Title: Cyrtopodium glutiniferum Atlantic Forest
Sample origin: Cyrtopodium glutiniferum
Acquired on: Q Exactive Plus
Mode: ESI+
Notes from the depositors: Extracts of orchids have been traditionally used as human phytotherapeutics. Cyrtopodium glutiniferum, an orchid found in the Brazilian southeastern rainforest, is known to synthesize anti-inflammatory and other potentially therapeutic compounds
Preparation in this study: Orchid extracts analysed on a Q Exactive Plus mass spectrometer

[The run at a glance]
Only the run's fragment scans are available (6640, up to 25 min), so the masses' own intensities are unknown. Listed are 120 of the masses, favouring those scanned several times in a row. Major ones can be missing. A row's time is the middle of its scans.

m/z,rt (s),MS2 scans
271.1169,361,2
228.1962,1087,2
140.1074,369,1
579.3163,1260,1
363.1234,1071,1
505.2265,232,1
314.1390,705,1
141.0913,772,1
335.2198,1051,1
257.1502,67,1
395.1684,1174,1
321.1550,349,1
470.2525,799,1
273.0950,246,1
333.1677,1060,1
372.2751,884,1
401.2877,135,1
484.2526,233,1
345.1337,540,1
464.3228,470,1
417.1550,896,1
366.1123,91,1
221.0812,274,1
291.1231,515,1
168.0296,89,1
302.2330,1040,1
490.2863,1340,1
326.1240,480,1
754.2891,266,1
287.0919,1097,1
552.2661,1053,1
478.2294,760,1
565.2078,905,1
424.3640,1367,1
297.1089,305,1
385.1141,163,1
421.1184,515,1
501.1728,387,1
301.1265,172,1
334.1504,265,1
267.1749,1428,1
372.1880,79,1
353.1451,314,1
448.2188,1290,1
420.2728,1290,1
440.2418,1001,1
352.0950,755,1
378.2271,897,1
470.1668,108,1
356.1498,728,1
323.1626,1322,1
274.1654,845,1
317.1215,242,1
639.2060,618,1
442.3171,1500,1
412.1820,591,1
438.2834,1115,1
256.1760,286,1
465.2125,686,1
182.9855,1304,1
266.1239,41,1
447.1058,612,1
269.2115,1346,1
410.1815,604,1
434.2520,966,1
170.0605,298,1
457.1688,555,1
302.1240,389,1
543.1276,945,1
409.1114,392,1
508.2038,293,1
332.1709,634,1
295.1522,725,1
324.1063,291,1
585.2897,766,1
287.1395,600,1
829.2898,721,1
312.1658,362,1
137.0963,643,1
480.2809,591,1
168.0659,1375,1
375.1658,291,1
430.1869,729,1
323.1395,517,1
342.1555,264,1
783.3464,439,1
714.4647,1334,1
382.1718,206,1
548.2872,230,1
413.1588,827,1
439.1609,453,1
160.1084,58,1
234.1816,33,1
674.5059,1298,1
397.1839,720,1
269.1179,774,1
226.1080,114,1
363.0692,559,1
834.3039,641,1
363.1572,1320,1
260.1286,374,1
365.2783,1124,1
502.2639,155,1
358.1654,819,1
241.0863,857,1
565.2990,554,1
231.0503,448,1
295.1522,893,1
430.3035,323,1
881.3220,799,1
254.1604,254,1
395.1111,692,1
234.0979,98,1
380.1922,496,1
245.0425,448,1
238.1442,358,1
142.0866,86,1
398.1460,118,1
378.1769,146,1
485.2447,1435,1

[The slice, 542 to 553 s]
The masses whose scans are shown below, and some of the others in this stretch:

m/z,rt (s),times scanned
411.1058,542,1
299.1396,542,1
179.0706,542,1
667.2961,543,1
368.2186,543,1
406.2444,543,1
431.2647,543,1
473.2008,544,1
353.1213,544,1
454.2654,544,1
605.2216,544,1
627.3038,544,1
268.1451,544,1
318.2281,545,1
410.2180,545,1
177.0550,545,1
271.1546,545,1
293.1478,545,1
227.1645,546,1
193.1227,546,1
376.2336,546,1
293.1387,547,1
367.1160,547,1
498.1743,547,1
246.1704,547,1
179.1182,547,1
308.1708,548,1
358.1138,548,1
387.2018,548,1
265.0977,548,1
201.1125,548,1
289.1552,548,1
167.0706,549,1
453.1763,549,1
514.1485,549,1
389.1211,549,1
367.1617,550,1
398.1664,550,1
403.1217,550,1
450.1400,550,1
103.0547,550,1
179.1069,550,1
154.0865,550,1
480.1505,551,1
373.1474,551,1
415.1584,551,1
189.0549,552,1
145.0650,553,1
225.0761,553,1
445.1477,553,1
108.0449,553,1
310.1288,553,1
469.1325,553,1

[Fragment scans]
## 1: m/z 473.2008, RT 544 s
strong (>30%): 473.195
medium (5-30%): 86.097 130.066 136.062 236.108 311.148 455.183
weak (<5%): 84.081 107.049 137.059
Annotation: Losses from the precursor: C6H10O5 to 311.148. Small ions: 136.062 C5H6N5+, 130.066 C9H8N+, 86.097 C5H12N+, 84.081 C5H10N+. Commonly read as 136.062 (protonated adenine), 130.066 (indole methylene), 86.097 (leucine or isoleucine immonium), though other structures fit. No formula scored well. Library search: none.

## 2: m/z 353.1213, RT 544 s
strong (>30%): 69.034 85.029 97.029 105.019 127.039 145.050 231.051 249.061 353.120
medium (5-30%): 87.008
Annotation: Small ions: 127.039 C6H7O3+, 105.019 C3H5O4+, 97.029 C5H5O2+, 87.008 C3H3O3+, 85.029 C4H5O2+. Tentative formulas, best first: C15H22NaO8+, score 0.45. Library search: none.

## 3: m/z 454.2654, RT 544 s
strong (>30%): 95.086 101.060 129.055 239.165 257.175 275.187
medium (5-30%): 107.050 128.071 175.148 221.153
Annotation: Tentative composition C20H40NO10+.
Peak assignments: 275.187: C14H27O5+; 257.175: C14H25O4+; 239.165: C14H23O3+; 175.148: C13H19+; 129.055: C6H9O3+; 107.050: C7H7O+; 101.060: C5H9O2+; 95.086: C7H11+

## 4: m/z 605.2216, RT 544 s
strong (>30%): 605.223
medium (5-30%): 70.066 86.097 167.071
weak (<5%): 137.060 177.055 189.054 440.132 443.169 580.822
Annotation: Losses from the precursor: C6H10O5 to 443.169. Small ions: 86.097 C5H12N+, 70.066 C4H8N+. Commonly read as 86.097 (leucine or isoleucine immonium), 70.066 (proline immonium), though other structures fit. No formula scored well. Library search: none.

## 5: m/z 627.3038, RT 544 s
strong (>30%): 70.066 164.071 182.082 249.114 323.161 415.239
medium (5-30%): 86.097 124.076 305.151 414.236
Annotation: Small ions: 124.076 C7H10NO+, 86.097 C5H12N+. Commonly read as 86.097 (leucine or isoleucine immonium), though other structures fit. No formula scored well. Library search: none.

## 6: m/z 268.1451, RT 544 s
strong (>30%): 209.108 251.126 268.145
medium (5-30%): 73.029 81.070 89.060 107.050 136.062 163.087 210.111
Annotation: Small ions: 163.087 C9H11N2O+, 107.050 C7H7O+, 81.070 C6H9+. No formula scored well. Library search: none.

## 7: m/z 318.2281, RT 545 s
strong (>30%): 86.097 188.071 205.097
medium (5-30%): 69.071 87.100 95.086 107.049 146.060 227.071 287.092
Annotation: Tentative composition C16H32NO5+. This spectrum alone may not be enough to confirm it.
Peak assignments: 146.060: C9H8NO+; 107.049: C7H7O+; 95.086: C7H11+; 86.097: C5H12N+; 69.071: C5H9+

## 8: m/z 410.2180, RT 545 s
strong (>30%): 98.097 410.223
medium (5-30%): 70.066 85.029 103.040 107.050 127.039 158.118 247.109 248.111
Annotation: Tentative formulas, best first: C21H32NO7+, score 0.56. Under C21H32NO7+: assigned ions: 158.118 C8H16NO2+, 127.039 C6H7O3+, 107.050 C7H7O+, 103.040 C4H7O3+, 85.029 C4H5O2+. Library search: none.

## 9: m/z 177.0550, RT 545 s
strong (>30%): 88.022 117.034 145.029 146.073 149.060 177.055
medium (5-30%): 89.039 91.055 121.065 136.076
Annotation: Likely formula C10H8O3 ([M+H]+, ion C10H9O3+).
Peak assignments: 177.055: C10H9O3+ precursor; 149.060: C9H9O2+; 145.029: C9H5O2+; 121.065: C8H9O+; 117.034: C8H5O+; 91.055: C7H7+; 89.039: C7H5+

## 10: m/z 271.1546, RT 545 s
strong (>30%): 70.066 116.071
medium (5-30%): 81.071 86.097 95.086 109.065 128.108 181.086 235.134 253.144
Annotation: Losses from the precursor: H2O to 253.144, 2 H2O to 235.134. Small ions: 128.108 C7H14NO+, 109.065 C7H9O+, 95.086 C7H11+, 86.097 C5H12N+, 81.071 C6H9+, 70.066 C4H8N+. Commonly read as 86.097 (leucine or isoleucine immonium), 70.066 (proline immonium), though other structures fit. No formula scored well. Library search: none.

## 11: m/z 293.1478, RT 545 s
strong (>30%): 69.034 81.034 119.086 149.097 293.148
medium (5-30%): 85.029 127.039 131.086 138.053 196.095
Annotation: Small ions: 149.097 C10H13O+, 127.039 C6H7O3+, 119.086 C9H11+, 85.029 C4H5O2+, 81.034 C5H5O+, 69.034 C4H5O+. No formula scored well. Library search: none.

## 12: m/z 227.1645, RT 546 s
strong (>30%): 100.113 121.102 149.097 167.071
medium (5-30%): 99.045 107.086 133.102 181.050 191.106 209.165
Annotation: Likely formula C13H22O3 ([M+H]+, ion C13H23O3+).
Peak assignments: 149.097: C10H13O+; 133.102: C10H13+; 121.102: C9H13+; 107.086: C8H11+; 99.045: C5H7O2+

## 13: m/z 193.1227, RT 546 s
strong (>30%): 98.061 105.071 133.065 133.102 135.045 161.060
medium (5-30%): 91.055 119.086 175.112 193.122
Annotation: Composition C12H17O2+; not identified further.
Peak assignments: 193.122: C12H17O2+ precursor; 175.112: C12H15O+; 135.045: C8H7O2+; 133.102: C10H13+; 133.065: C9H9O+; 119.086: C9H11+; 105.071: C8H9+; 91.055: C7H7+

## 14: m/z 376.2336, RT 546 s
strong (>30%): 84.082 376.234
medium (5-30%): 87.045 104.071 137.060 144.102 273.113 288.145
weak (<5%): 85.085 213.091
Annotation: Tentative composition C18H34NO7+.
Peak assignments: 376.234: C18H34NO7+ precursor; 144.102: C7H14NO2+; 137.060: C8H9O2+; 104.071: C4H10NO2+; 87.045: C4H7O2+; 84.082: C5H10N+

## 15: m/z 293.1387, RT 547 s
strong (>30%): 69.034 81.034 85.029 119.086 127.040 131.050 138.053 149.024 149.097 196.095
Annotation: Small ions: 149.097 C10H13O+, 149.024 C8H5O3+, 127.040 C6H7O3+, 119.086 C9H11+, 85.029 C4H5O2+, 81.034 C5H5O+. Commonly read as 149.024 (phthalate), though other structures fit. No formula scored well. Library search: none.

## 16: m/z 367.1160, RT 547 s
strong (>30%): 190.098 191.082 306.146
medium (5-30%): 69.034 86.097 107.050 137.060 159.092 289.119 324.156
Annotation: Small ions: 159.092 C10H11N2+, 107.050 C7H7O+, 86.097 C5H12N+, 69.034 C4H5O+. Commonly read as 86.097 (leucine or isoleucine immonium), though other structures fit. No formula scored well. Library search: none.

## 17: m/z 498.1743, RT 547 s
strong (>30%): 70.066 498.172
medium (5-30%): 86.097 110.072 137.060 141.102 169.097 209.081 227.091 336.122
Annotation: Losses from the precursor: C6H10O5 to 336.122. Small ions: 110.072 C5H8N3+, 86.097 C5H12N+. Commonly read as 110.072 (histidine immonium), 86.097 (leucine or isoleucine immonium), though other structures fit. No formula scored well. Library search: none.

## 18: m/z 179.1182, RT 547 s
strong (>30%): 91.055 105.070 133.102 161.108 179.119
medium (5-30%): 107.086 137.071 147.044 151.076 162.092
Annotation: Composition C10H15N2O+; not identified further.
Peak assignments: 179.119: C10H15N2O+ precursor; 162.092: C10H12NO+; 161.108: C10H13N2+; 137.071: C7H9N2O+; 107.086: C8H11+; 105.070: C8H9+; 91.055: C7H7+

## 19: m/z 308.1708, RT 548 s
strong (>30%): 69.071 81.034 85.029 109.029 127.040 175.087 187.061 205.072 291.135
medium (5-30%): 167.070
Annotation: Likely formula C13H22O7 ([M+NH4]+, ion C13H26NO7+).
Peak assignments: 205.072: C8H13O6+; 167.070: C9H11O3+; 127.040: C6H7O3+; 109.029: C6H5O2+; 85.029: C4H5O2+; 81.034: C5H5O+; 69.071: C5H9+

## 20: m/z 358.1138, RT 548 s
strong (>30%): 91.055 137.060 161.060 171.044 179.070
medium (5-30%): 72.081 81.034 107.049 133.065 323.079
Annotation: Composition C15H20NO9+; not identified further.
Peak assignments: 179.070: C10H11O3+; 171.044: C11H7O2+; 161.060: C10H9O2+; 137.060: C8H9O2+; 133.065: C9H9O+; 107.049: C7H7O+; 91.055: C7H7+; 81.034: C5H5O+

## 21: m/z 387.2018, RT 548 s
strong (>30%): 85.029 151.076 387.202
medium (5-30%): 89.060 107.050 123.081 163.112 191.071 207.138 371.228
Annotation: Likely formula C19H30O8 ([M+H]+, ion C19H31O8+).
Peak assignments: 387.202: C19H31O8+ precursor; 207.138: C13H19O2+; 191.071: C11H11O3+; 163.112: C11H15O+; 151.076: C9H11O2+; 123.081: C8H11O+; 107.050: C7H7O+; 89.060: C4H9O2+; 85.029: C4H5O2+

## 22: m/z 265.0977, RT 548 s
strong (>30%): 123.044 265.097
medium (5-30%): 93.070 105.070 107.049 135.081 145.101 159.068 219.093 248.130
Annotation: Tentative composition C16H13N2O2+. This spectrum alone may not be enough to confirm it.

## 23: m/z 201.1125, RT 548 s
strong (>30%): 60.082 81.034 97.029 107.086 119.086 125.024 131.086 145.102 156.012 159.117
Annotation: Small ions: 107.086 C8H11+, 97.029 C5H5O2+, 81.034 C5H5O+. No formula scored well. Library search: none.

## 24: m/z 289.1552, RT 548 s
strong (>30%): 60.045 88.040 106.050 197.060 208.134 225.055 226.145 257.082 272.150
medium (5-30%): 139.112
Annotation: Likely formula C16H20N2O3 ([M+H]+, ion C16H21N2O3+). A better scan would help confirm this.
Peak assignments: 208.134: C12H18NO2+; 197.060: C13H9O2+; 139.112: C9H15O+; 106.050: C3H8NO3+; 88.040: C3H6NO2+; 60.045: C2H6NO+

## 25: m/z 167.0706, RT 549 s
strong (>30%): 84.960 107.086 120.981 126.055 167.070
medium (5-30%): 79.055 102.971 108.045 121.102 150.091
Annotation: Likely formula C9H10O3 ([M+H]+, ion C9H11O3+). Some main peaks are unassigned, so the spectrum may be mixed.

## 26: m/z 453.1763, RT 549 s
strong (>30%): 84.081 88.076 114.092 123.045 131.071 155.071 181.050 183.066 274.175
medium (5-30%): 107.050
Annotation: Small ions: 155.071 C8H11O3+, 131.071 C6H11O3+, 123.045 C7H7O2+, 114.092 C6H12NO+, 107.050 C7H7O+, 88.076 C4H10NO+, 84.081 C5H10N+. Commonly read as 84.081 (lysine or pipecolate immonium), though other structures fit. No formula scored well. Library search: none.

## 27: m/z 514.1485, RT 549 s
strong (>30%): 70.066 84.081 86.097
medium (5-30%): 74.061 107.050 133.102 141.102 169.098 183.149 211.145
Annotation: Small ions: 169.098 C8H13N2O2+, 133.102 C10H13+, 107.050 C7H7O+, 86.097 C5H12N+, 84.081 C5H10N+, 74.061 C3H8NO+, 70.066 C4H8N+. Commonly read as 84.081 (lysine or pipecolate immonium), 70.066 (proline immonium), though other structures fit. No formula scored well. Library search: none.

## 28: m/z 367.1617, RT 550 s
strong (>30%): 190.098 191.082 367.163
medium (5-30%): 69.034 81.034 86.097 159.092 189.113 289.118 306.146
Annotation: Likely formula C16H22N4O6 ([M+H]+, ion C16H23N4O6+).
Peak assignments: 367.163: C16H23N4O6+ precursor; 306.146: C15H20N3O4+; 191.082: C10H11N2O2+; 190.098: C10H12N3O+; 189.113: C9H17O4+; 159.092: C10H11N2+; 86.097: C5H12N+; 81.034: C5H5O+; 69.034: C4H5O+

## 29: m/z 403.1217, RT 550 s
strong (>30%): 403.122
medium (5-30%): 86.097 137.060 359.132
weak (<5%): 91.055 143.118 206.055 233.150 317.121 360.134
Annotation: Losses from the precursor: CO2 to 359.132. Small ions: 91.055 C7H7+, 86.097 C5H12N+. Commonly read as 91.055 (benzyl or tropylium), 86.097 (leucine or isoleucine immonium), though other structures fit. No formula scored well. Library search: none.

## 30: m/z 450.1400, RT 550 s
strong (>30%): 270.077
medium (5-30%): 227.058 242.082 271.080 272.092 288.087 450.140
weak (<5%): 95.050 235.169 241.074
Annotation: Likely formula C21H23NO10 ([M+H]+, ion C21H24NO10+).
Peak assignments: 450.140: C21H24NO10+ precursor; 288.087: C15H14NO5+; 272.092: C15H14NO4+; 270.077: C15H12NO4+; 242.082: C14H12NO3+; 95.050: C6H7O+

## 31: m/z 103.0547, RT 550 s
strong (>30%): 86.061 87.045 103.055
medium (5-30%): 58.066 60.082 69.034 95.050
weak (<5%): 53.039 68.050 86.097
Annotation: Composition C8H7+; not identified further. Possibly formed in the source. Some main peaks are unassigned, so the spectrum may be mixed.

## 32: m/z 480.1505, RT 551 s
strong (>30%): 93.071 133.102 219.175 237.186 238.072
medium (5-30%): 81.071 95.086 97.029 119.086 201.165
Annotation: Composition C22H26NO11+; not identified further. A better scan would help confirm this.
Peak assignments: 238.072: C11H12NO5+; 201.165: C15H21+; 133.102: C10H13+; 119.086: C9H11+; 97.029: C5H5O2+; 95.086: C7H11+; 93.071: C7H9+; 81.071: C6H9+

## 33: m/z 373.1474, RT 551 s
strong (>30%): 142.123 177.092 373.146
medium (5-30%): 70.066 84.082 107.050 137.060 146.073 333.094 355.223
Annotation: Small ions: 142.123 C8H16NO+, 107.050 C7H7O+, 84.082 C5H10N+, 70.066 C4H8N+. Commonly read as 84.082 (lysine or pipecolate immonium), 70.066 (proline immonium), though other structures fit. No formula scored well. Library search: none.

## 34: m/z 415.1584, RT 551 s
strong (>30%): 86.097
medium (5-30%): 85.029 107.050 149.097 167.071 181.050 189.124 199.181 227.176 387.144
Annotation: Small ions: 149.097 C10H13O+, 107.050 C7H7O+, 86.097 C5H12N+, 85.029 C4H5O2+. Commonly read as 86.097 (leucine or isoleucine immonium), though other structures fit. No formula scored well. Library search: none.

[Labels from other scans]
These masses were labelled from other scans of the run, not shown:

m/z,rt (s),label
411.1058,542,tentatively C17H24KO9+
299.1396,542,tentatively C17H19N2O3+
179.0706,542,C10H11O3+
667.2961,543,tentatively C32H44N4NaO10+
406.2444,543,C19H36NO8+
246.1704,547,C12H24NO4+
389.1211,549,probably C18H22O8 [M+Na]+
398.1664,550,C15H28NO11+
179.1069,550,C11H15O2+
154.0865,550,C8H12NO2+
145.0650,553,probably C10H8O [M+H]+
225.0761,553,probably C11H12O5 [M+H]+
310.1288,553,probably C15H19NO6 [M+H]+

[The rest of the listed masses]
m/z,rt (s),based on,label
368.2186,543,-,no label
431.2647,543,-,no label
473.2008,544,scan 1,no label
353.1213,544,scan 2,no label
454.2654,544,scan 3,tentatively C20H40NO10+
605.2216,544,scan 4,no label
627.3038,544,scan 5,no label
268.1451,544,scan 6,no label
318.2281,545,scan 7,tentatively C16H32NO5+
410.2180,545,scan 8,no label
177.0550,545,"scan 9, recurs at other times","probably C10H8O3 [M+H]+ (perhaps background, or a peak's tail)"
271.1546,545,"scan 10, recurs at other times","no label (perhaps background, or a peak's tail)"
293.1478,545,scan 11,no label
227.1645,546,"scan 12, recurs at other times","probably C13H22O3 [M+H]+ (perhaps background, or a peak's tail)"
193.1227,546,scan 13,C12H17O2+
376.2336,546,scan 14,tentatively C18H34NO7+
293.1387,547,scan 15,no label
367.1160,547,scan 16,no label
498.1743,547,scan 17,no label
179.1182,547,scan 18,C10H15N2O+
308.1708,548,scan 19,probably C13H22O7 [M+NH4]+
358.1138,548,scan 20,C15H20NO9+
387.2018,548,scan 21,probably C19H30O8 [M+H]+
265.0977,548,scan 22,tentatively C16H13N2O2+
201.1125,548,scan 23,no label
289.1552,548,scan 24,probably C16H20N2O3 [M+H]+
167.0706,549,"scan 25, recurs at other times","probably C9H10O3 [M+H]+ (the spectrum may be mixed) (perhaps background, or a peak's tail)"
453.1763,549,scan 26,no label
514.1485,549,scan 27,no label
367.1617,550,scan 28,probably C16H22N4O6 [M+H]+
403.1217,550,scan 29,no label
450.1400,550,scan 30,probably C21H23NO10 [M+H]+
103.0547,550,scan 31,probably C8H7+ (the spectrum may be mixed)
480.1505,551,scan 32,probably C22H26NO11+
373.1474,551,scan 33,no label
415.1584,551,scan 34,no label
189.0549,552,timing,probably [M+H-2H2O]+ of the molecule that gives 225.0761 (C11H12O5)
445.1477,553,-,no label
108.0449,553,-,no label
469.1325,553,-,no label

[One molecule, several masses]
- At 553 s, 2 masses probably come from one molecule, C11H12O5: 225.0761 [M+H]+ and 189.0549 [M+H-2H2O]+.